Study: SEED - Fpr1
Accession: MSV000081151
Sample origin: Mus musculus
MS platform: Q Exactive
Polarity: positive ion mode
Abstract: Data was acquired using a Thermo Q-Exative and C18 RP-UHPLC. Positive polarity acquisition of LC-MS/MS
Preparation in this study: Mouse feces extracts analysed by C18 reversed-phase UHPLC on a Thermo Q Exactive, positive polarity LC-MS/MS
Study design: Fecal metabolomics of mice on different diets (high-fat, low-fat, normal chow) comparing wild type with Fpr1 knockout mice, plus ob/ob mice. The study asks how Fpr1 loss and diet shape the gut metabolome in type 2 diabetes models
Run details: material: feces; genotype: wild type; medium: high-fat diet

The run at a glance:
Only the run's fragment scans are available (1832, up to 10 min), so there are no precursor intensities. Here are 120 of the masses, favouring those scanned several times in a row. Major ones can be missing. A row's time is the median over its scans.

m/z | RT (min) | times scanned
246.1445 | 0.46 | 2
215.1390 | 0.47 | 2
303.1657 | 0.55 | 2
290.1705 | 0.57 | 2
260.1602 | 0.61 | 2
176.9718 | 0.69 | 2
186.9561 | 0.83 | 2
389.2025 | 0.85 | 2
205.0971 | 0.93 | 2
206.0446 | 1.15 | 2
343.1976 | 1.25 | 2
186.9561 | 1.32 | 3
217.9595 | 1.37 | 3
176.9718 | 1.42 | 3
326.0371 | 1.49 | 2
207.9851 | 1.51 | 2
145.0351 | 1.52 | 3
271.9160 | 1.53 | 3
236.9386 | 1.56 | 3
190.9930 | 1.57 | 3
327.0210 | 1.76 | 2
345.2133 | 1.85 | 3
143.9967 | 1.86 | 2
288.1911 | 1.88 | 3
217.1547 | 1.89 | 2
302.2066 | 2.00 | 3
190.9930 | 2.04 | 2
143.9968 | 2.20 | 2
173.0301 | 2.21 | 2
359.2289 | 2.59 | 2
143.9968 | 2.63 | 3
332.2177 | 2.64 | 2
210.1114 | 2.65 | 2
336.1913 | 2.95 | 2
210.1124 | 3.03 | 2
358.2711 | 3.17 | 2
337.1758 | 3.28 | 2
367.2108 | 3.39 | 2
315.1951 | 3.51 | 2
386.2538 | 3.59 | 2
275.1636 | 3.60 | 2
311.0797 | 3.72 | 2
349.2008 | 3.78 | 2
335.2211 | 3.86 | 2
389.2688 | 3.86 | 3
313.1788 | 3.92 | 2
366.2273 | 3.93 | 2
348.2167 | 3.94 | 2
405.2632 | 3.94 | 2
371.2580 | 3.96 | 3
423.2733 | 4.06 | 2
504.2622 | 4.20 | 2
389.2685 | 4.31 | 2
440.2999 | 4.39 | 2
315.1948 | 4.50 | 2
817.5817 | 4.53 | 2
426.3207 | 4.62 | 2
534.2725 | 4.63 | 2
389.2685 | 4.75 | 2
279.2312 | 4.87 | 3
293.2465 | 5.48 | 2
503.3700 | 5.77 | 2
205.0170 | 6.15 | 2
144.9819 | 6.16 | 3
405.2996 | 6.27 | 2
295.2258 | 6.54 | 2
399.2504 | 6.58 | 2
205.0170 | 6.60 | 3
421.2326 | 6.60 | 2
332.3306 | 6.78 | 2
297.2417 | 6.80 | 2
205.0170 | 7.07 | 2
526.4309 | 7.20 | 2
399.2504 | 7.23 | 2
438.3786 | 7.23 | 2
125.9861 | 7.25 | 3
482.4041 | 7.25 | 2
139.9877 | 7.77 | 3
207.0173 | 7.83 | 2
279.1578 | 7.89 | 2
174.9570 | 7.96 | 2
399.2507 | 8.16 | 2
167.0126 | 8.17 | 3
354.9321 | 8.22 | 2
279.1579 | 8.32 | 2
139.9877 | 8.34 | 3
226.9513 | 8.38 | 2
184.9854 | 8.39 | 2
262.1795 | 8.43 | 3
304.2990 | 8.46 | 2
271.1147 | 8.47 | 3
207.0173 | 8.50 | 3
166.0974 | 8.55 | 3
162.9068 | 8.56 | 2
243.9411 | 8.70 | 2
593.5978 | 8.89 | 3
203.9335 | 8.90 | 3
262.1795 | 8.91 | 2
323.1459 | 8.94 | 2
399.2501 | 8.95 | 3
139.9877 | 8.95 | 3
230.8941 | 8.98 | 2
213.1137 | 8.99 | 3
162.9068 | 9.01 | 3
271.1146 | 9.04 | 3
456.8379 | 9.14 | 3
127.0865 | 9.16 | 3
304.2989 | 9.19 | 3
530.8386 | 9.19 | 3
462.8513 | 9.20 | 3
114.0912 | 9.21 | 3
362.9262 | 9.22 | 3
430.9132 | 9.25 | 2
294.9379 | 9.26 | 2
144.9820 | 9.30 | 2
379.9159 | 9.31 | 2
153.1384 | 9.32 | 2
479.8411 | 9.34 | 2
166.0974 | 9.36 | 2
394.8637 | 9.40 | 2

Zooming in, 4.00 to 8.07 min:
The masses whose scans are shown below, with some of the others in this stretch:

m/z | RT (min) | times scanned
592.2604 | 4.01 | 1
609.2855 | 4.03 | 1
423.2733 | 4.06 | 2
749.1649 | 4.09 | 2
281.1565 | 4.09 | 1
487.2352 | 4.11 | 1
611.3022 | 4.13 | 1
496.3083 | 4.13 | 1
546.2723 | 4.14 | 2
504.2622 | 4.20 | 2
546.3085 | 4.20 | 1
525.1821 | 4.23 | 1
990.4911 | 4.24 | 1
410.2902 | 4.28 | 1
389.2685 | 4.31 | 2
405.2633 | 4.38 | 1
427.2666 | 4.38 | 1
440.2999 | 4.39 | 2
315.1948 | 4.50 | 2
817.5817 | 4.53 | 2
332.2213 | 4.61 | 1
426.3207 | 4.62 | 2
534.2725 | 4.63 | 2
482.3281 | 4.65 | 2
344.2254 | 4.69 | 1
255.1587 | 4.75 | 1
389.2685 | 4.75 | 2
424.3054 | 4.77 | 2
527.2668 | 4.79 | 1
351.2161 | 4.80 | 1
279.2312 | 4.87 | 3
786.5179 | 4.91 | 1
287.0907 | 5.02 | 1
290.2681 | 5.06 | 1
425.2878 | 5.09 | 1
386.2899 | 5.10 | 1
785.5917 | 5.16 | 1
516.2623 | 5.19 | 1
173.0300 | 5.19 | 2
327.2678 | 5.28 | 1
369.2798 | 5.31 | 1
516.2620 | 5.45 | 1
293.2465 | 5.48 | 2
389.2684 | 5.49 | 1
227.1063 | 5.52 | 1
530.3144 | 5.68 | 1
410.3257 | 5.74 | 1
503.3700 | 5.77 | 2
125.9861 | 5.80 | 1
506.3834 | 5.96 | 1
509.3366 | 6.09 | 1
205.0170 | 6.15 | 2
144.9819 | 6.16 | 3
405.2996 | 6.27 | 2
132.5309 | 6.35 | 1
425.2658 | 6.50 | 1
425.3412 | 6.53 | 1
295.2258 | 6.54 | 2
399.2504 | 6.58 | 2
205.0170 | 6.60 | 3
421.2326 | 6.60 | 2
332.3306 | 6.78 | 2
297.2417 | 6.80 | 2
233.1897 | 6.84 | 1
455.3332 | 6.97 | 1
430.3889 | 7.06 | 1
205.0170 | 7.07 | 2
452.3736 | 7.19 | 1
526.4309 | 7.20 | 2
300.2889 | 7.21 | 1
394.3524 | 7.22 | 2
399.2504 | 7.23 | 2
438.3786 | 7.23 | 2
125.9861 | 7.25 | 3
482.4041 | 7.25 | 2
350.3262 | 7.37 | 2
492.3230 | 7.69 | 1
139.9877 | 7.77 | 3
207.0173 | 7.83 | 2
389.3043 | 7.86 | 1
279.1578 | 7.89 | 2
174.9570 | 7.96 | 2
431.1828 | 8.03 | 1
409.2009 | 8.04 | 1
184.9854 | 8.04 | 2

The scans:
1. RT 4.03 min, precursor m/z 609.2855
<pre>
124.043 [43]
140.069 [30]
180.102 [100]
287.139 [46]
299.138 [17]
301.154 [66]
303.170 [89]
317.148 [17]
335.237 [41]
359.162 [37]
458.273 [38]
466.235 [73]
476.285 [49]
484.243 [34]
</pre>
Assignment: Unassigned.

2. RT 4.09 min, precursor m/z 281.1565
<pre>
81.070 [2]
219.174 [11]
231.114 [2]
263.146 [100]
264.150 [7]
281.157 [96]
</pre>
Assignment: Losses from the precursor: H2O to 263.146. Ranked ion formulas (unconfirmed): C16H25O2S+, score 0.89. If right, neutral C16H24O2S, [M+H]+. If C16H25O2S+: assigned product ions: 263.146 C16H23OS+, 219.174 C15H23O+.

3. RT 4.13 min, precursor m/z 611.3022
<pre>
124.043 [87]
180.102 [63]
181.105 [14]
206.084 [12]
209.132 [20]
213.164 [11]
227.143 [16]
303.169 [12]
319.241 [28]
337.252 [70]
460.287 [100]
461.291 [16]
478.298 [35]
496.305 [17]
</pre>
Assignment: Best ion formula, uncertain: C27H43N6O10+. The call may need more than this one scan.
Peak formulas, by exact mass:
  460.287: C21H40N4O7+•
  303.169: C17H23N2O3+
  227.143: C16H19O+
  213.164: C16H21+
  209.132: C16H17+
  206.084: C14H10N2+•
  180.102: C10H14NO2+

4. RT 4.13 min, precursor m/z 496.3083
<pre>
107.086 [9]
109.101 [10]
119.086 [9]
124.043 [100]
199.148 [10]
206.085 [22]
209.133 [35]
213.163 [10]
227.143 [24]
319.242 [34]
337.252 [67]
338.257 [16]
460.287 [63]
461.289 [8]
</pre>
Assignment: Best ion formula, uncertain: C27H46NO5S+.
Peak formulas, by exact mass:
  460.287: C27H42NO3S+ (loss of 2 H2O)
  337.252: C24H33O+
  319.242: C24H31+
  227.143: C16H19O+
  213.163: C16H21+
  209.133: C16H17+
  206.085: C8H16NO3S+
  199.148: C15H19+
  124.043: C3H10NO2S+
  119.086: C9H11+
  109.101: C8H13+
  107.086: C8H11+

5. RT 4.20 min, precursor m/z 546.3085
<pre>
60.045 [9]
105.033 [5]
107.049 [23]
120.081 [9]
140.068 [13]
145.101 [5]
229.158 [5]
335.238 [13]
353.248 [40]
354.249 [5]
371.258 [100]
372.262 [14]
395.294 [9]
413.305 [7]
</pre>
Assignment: Low-mass fragments fit 120.081 C8H10N+, 107.049 C7H7O+, 60.045 C2H6NO+.

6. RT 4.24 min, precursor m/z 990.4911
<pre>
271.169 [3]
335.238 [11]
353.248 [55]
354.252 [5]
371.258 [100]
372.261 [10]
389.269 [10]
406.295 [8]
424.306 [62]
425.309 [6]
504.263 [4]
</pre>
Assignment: Likely formula C24H38O8S ([2M+NH4]+, ion C48H80NO16S2+). Class: Steroids and steroid derivatives. Another ion of the same compound would help confirm this.
Peak formulas, by exact mass:
  406.295: C24H40NO4+
  389.269: C24H37O4+
  371.258: C24H35O3+
  353.248: C24H33O2+
  335.238: C24H31O+

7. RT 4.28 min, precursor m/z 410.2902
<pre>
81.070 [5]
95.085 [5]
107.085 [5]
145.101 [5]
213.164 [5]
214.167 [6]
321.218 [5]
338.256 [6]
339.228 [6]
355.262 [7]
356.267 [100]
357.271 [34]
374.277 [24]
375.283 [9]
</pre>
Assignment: Ion formula C23H40NO5+; adduct and structure open. This scan alone may not settle the call. Some main peaks are unassigned, so the spectrum may be mixed.

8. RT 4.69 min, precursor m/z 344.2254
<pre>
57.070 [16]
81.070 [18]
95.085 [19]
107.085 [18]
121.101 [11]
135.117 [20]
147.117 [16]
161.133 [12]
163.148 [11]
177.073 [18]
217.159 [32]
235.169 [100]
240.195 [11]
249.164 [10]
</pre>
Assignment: Best ion formula, uncertain: C18H34NO3S+. Another ion of the same compound would help confirm this.
Peak formulas, by exact mass:
  240.195: C14H26NO2+ (loss of C4H8OS)
  235.169: C15H23O2+
  217.159: C15H21O+
  177.073: C11H13S+
  163.148: C12H19+ (loss of C6H15NO3S)
  161.133: C12H17+
  147.117: C11H15+
  135.117: C10H15+
  121.101: C9H13+
  107.085: C8H11+
  95.085: C7H11+
  81.070: C6H9+
  57.070: C4H9+

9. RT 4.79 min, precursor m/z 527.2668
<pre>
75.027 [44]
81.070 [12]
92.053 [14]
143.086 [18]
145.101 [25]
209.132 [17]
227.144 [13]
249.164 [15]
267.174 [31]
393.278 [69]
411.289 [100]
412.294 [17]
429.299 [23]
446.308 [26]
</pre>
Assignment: Likely formula C27H42O8S ([M+H]+, ion C27H43O8S+). Class: Steroids and steroid derivatives.
Peak formulas, by exact mass:
  429.299: C27H41O4+ (loss of H2O4S)
  267.174: C19H23O+
  249.164: C19H21+
  227.144: C16H19O+
  209.132: C16H17+
  145.101: C11H13+
  143.086: C11H11+
  81.070: C6H9+
  75.027: C3H7S+

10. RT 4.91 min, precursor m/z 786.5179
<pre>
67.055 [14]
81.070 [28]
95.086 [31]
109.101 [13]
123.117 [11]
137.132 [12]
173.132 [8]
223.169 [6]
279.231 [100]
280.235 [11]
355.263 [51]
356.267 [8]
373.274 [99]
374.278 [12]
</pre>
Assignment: Low-mass fragments fit 173.132 C13H17+, 137.132 C10H17+, 123.117 C9H15+, 109.101 C8H13+, 95.086 C7H11+, 81.070 C6H9+, 67.055 C5H7+.

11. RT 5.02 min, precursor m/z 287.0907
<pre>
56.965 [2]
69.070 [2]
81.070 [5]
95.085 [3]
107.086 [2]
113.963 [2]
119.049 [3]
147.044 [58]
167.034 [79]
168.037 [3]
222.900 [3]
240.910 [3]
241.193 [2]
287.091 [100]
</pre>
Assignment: [M+H]+ of C16H14O5, probably Sakuranetin, COc1cc(O)c2c(c1)OC(c1ccc(O)cc1)CC2=O. Class: Flavonoids.
Candidates for C16H14O5 [M+H]+, with the chance of each:
  Sakuranetin, COc1cc(O)c2c(c1)OC(c1ccc(O)cc1)CC2=O 72%
  none of these 28%
Peak formulas, by exact mass:
  287.091: C16H15O5+ (precursor)
  167.034: C8H7O4+ (loss of C8H8O)
  147.044: C9H7O2+ (loss of C7H8O3)
  81.070: C6H9+

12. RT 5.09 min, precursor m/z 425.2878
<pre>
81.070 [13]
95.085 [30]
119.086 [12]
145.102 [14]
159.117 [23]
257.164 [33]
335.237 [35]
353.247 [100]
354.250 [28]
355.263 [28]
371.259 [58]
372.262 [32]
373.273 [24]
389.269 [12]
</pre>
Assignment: Best ion formula, uncertain: C24H41O6+. Class: Steroids and steroid derivatives.
Peak formulas, by exact mass:
  389.269: C24H37O4+ (loss of 2 H2O)
  371.259: C24H35O3+ (loss of 3 H2O)
  353.247: C24H33O2+
  335.237: C24H31O+
  159.117: C12H15+
  145.102: C11H13+
  119.086: C9H11+
  95.085: C7H11+
  81.070: C6H9+

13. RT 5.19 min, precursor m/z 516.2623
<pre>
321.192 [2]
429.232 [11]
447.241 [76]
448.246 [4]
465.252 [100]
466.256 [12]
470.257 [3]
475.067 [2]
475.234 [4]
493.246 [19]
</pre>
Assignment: Ranked ion formulas (unconfirmed): C25H42NO8S+, score 0.80. If right, neutral C25H41NO8S, [M+H]+.

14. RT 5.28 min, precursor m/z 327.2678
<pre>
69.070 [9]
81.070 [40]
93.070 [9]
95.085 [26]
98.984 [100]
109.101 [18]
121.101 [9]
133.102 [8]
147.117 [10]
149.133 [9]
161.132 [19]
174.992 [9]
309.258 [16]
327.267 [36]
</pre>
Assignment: Ion formula C23H35O+; adduct and structure open.
Candidates, with the chance of each:
  C=C1C=CCC23CCC4C(CCC5CC(O)CCC54C)C2CCC13 as [M+H]+ 23%
  C#CC(C)C1CCC2C3CC=C4CC(O)CCC4(C)C3CCC12C as [M+H]+ 10%
  C=C=CC(O)C1CCC2C3CCC4CC(O)CCC4(C)C3CCC12C as [M+H-H2O]+ 5%
  none of these 62%
Peak formulas, by exact mass:
  327.267: C23H35O+ (precursor)
  309.258: C23H33+ (loss of H2O)
  161.132: C12H17+ (loss of C11H18O)
  149.133: C11H17+ (loss of C12H18O)
  147.117: C11H15+ (loss of C12H20O)
  133.102: C10H13+ (loss of C13H22O)
  121.101: C9H13+
  109.101: C8H13+
  95.085: C7H11+
  93.070: C7H9+
  81.070: C6H9+
  69.070: C5H9+

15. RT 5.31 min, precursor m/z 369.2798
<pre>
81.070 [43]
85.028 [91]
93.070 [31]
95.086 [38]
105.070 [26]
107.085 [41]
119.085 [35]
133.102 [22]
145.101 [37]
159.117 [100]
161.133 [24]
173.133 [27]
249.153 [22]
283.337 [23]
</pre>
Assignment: Best ion formula, uncertain: C25H37O2+.
Candidates, with the chance of each:
  CC(=O)C12CC=CCC1CC1C3CC=C4CC(O)CCC4(C)C3CCC12C as [M+H]+ 6%
  CC#CCC(C)C1=CCC2C3C(O)C=C4CC(O)CCC4(C)C3CCC12C as [M+H]+ 4%
  CCCCCC(=O)OC1CCC2(C)C(=CCC3C4CCC(=O)C4(C)CCC32)C1 as [M+H-H2O]+ 3%
  none of these 87%
Peak formulas, by exact mass:
  173.133: C13H17+ (loss of C12H20O2)
  161.133: C12H17+
  159.117: C12H15+
  145.101: C11H13+
  133.102: C10H13+
  119.085: C9H11+
  107.085: C8H11+
  105.070: C8H9+
  95.086: C7H11+
  93.070: C7H9+
  85.028: C4H5O2+
  81.070: C6H9+

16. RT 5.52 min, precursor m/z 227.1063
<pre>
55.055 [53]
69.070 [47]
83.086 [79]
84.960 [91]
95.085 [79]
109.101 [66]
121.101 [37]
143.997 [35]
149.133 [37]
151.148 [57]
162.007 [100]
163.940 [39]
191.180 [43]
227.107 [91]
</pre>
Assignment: Likely formula C15H14O2 ([M+H]+, ion C15H15O2+).

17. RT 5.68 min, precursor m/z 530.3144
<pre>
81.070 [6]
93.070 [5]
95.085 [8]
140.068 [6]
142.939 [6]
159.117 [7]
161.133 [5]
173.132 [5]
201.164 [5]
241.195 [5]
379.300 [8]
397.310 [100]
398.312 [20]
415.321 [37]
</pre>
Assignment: Low-mass fragments fit 159.117 C12H15+, 95.085 C7H11+, 93.070 C7H9+, 81.070 C6H9+.

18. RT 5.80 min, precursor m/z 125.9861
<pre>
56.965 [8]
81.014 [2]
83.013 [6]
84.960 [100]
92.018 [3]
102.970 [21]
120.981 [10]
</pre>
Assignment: Likely calcium adduct ion: CaC3H4NO2+.

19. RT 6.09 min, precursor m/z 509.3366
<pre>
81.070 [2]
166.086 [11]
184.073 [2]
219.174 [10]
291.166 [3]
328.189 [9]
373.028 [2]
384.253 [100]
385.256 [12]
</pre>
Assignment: Ranked ion formulas (unconfirmed): C31H45N2O4+, score 0.49.

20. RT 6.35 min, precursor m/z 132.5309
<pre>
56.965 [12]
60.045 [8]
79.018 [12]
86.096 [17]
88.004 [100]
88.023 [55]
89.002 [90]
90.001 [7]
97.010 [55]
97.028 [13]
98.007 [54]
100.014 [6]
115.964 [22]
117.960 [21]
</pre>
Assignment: Unknown.

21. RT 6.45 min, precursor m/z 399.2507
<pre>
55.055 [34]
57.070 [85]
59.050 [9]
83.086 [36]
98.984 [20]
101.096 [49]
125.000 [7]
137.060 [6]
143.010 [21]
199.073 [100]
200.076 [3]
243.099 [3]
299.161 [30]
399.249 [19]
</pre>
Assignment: Tri(butoxyethyl)phosphate, CCCCOCCOP(=O)(OCCOCCCC)OCCOCCCC; C18H39O7P, [M+H]+. No standard was run. Class: Organic phosphoric acids and derivatives.
Candidates for C18H39O7P [M+H]+, with the chance of each:
  Tri(butoxyethyl)phosphate, CCCCOCCOP(=O)(OCCOCCCC)OCCOCCCC 97%
  none of these 3%
Peak formulas, by exact mass:
  399.249: C18H40O7P+ (precursor)
  299.161: C12H28O6P+ (loss of C6H12O)
  199.073: C6H16O5P+
  143.010: C2H8O5P+
  137.060: C8H9O2+
  125.000: C2H6O4P+
  101.096: C6H13O+
  98.984: H4O4P+
  83.086: C6H11+
  59.050: C3H7O+
  57.070: C4H9+
  55.055: C4H7+

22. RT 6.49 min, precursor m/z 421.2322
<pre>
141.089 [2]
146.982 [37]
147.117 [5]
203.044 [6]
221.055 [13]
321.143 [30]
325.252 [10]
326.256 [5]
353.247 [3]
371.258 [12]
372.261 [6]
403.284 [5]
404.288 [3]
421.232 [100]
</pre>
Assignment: Elutes with scan 21, and together they fit one molecule, C18H39O7P, as [M+H]+ there and [M+Na]+ here. [M+Na]+ of C18H39O7P; probably Tri(butoxyethyl)phosphate, CCCCOCCOP(=O)(OCCOCCCC)OCCOCCCC or a near isomer. Class: Organic phosphoric acids and derivatives.
Candidates for C18H39O7P [M+Na]+, with the chance of each:
  Tri(butoxyethyl)phosphate, CCCCOCCOP(=O)(OCCOCCCC)OCCOCCCC 47%
  tris[2-(2-methylpropoxy)ethyl] phosphate, CC(C)COCCOP(=O)(OCCOCC(C)C)OCCOCC(C)C 21%
  tris[2-[(2-methylpropan-2-yl)oxy]ethyl] phosphate, CC(C)(C)OCCOP(=O)(OCCOC(C)(C)C)OCCOC(C)(C)C 4%
  none of these 28%
Peak formulas, by exact mass:
  421.232: C18H39NaO7P+ (precursor)
  321.143: C12H27NaO6P+ (loss of C6H12O)
  221.055: C6H15NaO5P+
  203.044: C6H13NaO4P+
  147.117: C11H15+
  146.982: C2H5NaO4P+
  141.089: C6H14NaO2+

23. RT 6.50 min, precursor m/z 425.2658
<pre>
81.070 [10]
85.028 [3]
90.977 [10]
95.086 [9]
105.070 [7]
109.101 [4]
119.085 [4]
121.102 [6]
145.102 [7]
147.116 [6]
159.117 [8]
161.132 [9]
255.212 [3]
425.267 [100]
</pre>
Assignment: Likely formula C25H38O4 ([M+Na]+, ion C25H38NaO4+).
Candidates for C25H38O4 [M+Na]+, with the chance of each:
  Testosterone acetate butyrate, CCCC(=O)OC1CCC2C3CCC4=CC(OC(C)=O)CCC4(C)C3CCC12C 32%
  Androstenediol dipropionate, CCC(=O)OC1CCC2(C)C(=CCC3C2CCC2(C)C(OC(=O)CC)CCC32)C1 13%
  COC(=O)C(C)C1CCC2C3CC=C4CC(OC(C)=O)CCC4(C)C3CCC12C 3%
  none of these 52%
Peak formulas, by exact mass:
  425.267: C25H38NaO4+ (precursor)
  161.132: C12H17+
  159.117: C12H15+
  147.116: C11H15+
  145.102: C11H13+
  121.102: C9H13+
  119.085: C9H11+
  109.101: C8H13+
  105.070: C8H9+
  95.086: C7H11+
  85.028: C4H5O2+
  81.070: C6H9+

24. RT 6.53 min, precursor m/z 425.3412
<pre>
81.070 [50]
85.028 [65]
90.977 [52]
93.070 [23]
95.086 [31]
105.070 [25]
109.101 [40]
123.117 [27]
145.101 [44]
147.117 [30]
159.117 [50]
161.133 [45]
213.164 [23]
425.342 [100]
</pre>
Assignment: Best ion formula, uncertain: C29H45O2+.
Peak formulas, by exact mass:
  425.342: C29H45O2+ (precursor)
  213.164: C16H21+
  161.133: C12H17+
  159.117: C12H15+
  147.117: C11H15+
  145.101: C11H13+
  123.117: C9H15+
  109.101: C8H13+
  105.070: C8H9+
  95.086: C7H11+
  93.070: C7H9+
  85.028: C4H5O2+
  81.070: C6H9+

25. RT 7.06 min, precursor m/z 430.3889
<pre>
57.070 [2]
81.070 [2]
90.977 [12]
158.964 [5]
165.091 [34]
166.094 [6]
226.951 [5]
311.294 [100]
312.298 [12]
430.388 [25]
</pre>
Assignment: Tentatively bis(2-hydroxyethyl)-methyl-(2-octadecanoyloxyethyl)azanium, CCCCCCCCCCCCCCCCCC(=O)OCC[N+](C)(CCO)CCO or a related isomer (C25H52NO4, [M]+).
Peak formulas, by exact mass:
  430.388: C25H52NO4+ (precursor)
  311.294: C20H39O2+ (loss of C5H13NO2)
  165.091: C10H13O2+

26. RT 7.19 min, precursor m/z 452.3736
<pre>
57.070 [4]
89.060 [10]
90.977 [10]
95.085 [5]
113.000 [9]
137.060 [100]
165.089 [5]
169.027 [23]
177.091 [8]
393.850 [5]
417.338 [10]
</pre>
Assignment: Best ion formula, uncertain: C27H50NO4+.
Peak formulas, by exact mass:
  417.338: C27H45O3+ (loss of H2O + NH3)
  177.091: C11H13O2+
  137.060: C8H9O2+
  95.085: C7H11+
  57.070: C4H9+

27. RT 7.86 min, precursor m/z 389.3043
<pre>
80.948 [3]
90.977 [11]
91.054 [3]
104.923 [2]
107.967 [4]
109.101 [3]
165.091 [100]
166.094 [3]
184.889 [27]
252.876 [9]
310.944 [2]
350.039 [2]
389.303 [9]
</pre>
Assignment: Ranked ion formulas (unconfirmed): C25H41O3+, score 0.19.

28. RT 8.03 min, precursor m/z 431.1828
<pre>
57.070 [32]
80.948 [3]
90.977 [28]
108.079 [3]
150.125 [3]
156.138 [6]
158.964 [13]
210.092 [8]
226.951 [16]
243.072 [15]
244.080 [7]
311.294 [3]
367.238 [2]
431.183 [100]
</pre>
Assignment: [M+Na]+ of C18H36N2O2S3; best candidate, uncertain: S-(dibutylcarbamoyldisulfanyl) N,N-dibutylcarbamothioate, CCCCN(CCCC)C(=O)SSSC(=O)N(CCCC)CCCC. Another ion of the same compound would help confirm this.
Peak formulas, by exact mass:
  431.183: C18H36N2NaO2S3+ (precursor)
  367.238: C18H36N2NaO2S+ (loss of S2)
  244.080: C9H19NNaOS2+ (loss of C9H17NOS)
  156.138: C9H18NO+
  150.125: C8H17NNa+
  108.079: C5H11NNa+
  57.070: C4H9+

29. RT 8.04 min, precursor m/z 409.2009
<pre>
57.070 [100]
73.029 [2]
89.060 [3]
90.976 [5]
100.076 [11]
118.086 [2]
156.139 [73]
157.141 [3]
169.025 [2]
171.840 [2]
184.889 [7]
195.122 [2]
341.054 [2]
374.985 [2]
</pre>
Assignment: Appears at about the same time as scan 28, and the two masses fit one molecule, C18H36N2O2S3, as [M+Na]+ there and [M+H]+ here. [M+H]+ of C18H36N2O2S3; best candidate, uncertain: S-(dibutylcarbamoyldisulfanyl) N,N-dibutylcarbamothioate, CCCCN(CCCC)C(=O)SSSC(=O)N(CCCC)CCCC.
Candidates for C18H36N2O2S3 [M+H]+, with the chance of each:
  S-(dibutylcarbamoyldisulfanyl) N,N-dibutylcarbamothioate, CCCCN(CCCC)C(=O)SSSC(=O)N(CCCC)CCCC 65%
  none of these 35%
Peak formulas, by exact mass:
  156.139: C9H18NO+
  100.076: C5H10NO+
  57.070: C4H9+

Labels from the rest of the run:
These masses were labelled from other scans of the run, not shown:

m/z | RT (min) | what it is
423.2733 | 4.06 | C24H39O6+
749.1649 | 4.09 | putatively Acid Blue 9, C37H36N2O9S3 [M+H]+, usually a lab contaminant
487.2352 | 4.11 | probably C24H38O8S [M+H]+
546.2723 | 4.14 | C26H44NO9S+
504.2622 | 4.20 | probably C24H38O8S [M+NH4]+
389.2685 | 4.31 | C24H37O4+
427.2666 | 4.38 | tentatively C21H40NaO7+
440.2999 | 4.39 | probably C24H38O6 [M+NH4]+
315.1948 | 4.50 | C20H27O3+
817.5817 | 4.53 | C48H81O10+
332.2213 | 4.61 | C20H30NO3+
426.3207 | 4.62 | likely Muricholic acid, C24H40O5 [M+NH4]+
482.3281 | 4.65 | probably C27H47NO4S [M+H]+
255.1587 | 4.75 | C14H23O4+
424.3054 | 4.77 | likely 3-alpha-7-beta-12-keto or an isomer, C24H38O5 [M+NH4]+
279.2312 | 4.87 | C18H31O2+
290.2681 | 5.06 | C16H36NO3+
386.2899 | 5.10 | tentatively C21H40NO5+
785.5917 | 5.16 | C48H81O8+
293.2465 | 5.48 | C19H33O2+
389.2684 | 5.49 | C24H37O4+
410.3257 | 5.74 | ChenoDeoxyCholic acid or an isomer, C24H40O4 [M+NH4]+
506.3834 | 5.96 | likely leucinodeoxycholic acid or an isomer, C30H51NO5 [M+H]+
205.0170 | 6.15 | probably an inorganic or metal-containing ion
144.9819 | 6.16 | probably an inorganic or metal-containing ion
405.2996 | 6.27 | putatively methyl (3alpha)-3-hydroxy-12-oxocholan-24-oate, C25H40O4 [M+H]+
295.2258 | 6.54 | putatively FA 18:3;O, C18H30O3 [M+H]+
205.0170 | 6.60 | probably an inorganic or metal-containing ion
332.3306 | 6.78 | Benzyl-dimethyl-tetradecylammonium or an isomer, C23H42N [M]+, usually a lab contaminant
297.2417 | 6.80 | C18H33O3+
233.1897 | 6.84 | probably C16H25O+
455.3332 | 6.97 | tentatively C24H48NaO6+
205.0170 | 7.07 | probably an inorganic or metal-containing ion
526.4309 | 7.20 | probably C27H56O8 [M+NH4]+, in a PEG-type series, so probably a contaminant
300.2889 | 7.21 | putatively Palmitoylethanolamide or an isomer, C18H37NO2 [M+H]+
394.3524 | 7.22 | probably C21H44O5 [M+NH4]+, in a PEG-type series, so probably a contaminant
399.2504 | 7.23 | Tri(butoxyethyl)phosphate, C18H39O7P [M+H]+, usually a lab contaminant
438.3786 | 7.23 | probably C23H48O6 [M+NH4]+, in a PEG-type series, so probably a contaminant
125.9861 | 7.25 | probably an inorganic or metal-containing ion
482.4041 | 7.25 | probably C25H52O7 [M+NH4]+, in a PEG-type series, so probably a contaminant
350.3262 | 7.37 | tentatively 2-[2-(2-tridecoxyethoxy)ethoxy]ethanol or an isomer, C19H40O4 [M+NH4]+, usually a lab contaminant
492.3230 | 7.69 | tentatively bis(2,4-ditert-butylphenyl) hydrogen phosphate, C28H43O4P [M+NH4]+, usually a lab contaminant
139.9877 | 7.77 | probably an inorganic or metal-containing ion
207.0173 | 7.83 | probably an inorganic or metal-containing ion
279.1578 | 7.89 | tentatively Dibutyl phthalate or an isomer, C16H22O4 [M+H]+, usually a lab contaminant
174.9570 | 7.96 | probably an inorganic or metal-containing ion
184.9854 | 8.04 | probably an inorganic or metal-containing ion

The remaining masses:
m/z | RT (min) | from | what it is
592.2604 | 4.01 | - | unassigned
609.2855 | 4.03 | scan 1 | unassigned
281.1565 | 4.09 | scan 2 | unassigned
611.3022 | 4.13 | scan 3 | tentatively C27H43N6O10+
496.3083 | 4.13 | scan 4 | tentatively C27H46NO5S+
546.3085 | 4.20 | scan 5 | unassigned
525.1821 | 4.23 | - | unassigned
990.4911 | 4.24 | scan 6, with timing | probably [2M+NH4]+ of the molecule that gives 504.2622 (C24H38O8S)
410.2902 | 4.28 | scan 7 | probably C23H40NO5+ (the spectrum may be mixed)
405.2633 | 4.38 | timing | probably [M+H-H2O]+ of the molecule that gives 440.2999 (C24H38O6)
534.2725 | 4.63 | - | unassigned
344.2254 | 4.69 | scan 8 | tentatively C18H34NO3S+
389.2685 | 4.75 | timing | probably [M+H-H2O]+ of the molecule that gives 424.3054 (likely 3-alpha-7-beta-12-keto or an isomer)
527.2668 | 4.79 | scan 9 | probably C27H42O8S [M+H]+
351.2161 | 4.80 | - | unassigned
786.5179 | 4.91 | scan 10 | unassigned
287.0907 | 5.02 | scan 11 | likely Sakuranetin, C16H14O5 [M+H]+
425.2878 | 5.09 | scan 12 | tentatively C24H41O6+
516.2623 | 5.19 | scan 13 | unassigned
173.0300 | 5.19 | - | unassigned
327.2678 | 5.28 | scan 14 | C23H35O+
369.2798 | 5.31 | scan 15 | tentatively C25H37O2+
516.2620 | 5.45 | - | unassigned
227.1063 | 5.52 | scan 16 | probably C15H14O2 [M+H]+
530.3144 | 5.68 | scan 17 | unassigned
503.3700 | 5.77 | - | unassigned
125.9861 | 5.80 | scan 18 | probably a calcium adduct ion
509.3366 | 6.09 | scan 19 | unassigned
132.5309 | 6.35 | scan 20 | unassigned
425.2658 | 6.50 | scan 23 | probably C25H38O4 [M+Na]+
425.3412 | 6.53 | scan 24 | tentatively C29H45O2+
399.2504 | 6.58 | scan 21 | Tri(butoxyethyl)phosphate, C18H39O7P [M+H]+, usually a lab contaminant
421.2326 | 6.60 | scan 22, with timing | probably [M+Na]+ of the molecule that gives 399.2504 (Tri(butoxyethyl)phosphate), usually a lab contaminant
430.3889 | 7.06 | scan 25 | tentatively bis(2-hydroxyethyl)-methyl-(2-octadecanoyloxyethyl)azanium or an isomer, C25H52NO4 [M]+, usually a lab contaminant
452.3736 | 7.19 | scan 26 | tentatively C27H50NO4+
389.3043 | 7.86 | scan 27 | unassigned
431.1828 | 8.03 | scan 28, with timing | probably [M+Na]+ of the molecule that gives 409.2009 (C18H36N2O2S3), usually a lab contaminant
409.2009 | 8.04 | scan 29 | tentatively S-(dibutylcarbamoyldisulfanyl) N,N-dibutylcarbamothioate, C18H36N2O2S3 [M+H]+, usually a lab contaminant

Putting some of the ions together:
- At 4.20 min, 2 masses probably come from one molecule, C24H38O8S: 504.2622 [M+NH4]+ and 990.4911 [2M+NH4]+.
- At 4.39 min, 2 masses probably come from one molecule, C24H38O6: 440.2999 [M+NH4]+ and 405.2633 [M+H-H2O]+.
- At 4.77 min, 2 masses probably come from one molecule, likely 3-alpha-7-beta-12-keto or an isomer (C24H38O5): 424.3054 [M+NH4]+ and 389.2685 [M+H-H2O]+.
- At 6.58 min, 2 masses probably come from one molecule, Tri(butoxyethyl)phosphate (C18H39O7P), usually a lab contaminant: 399.2504 [M+H]+ and 421.2326 [M+Na]+.
- At 8.04 min, 2 masses probably come from one molecule, tentatively S-(dibutylcarbamoyldisulfanyl) N,N-dibutylcarbamothioate (C18H36N2O2S3), usually a lab contaminant: 409.2009 [M+H]+ and 431.1828 [M+Na]+.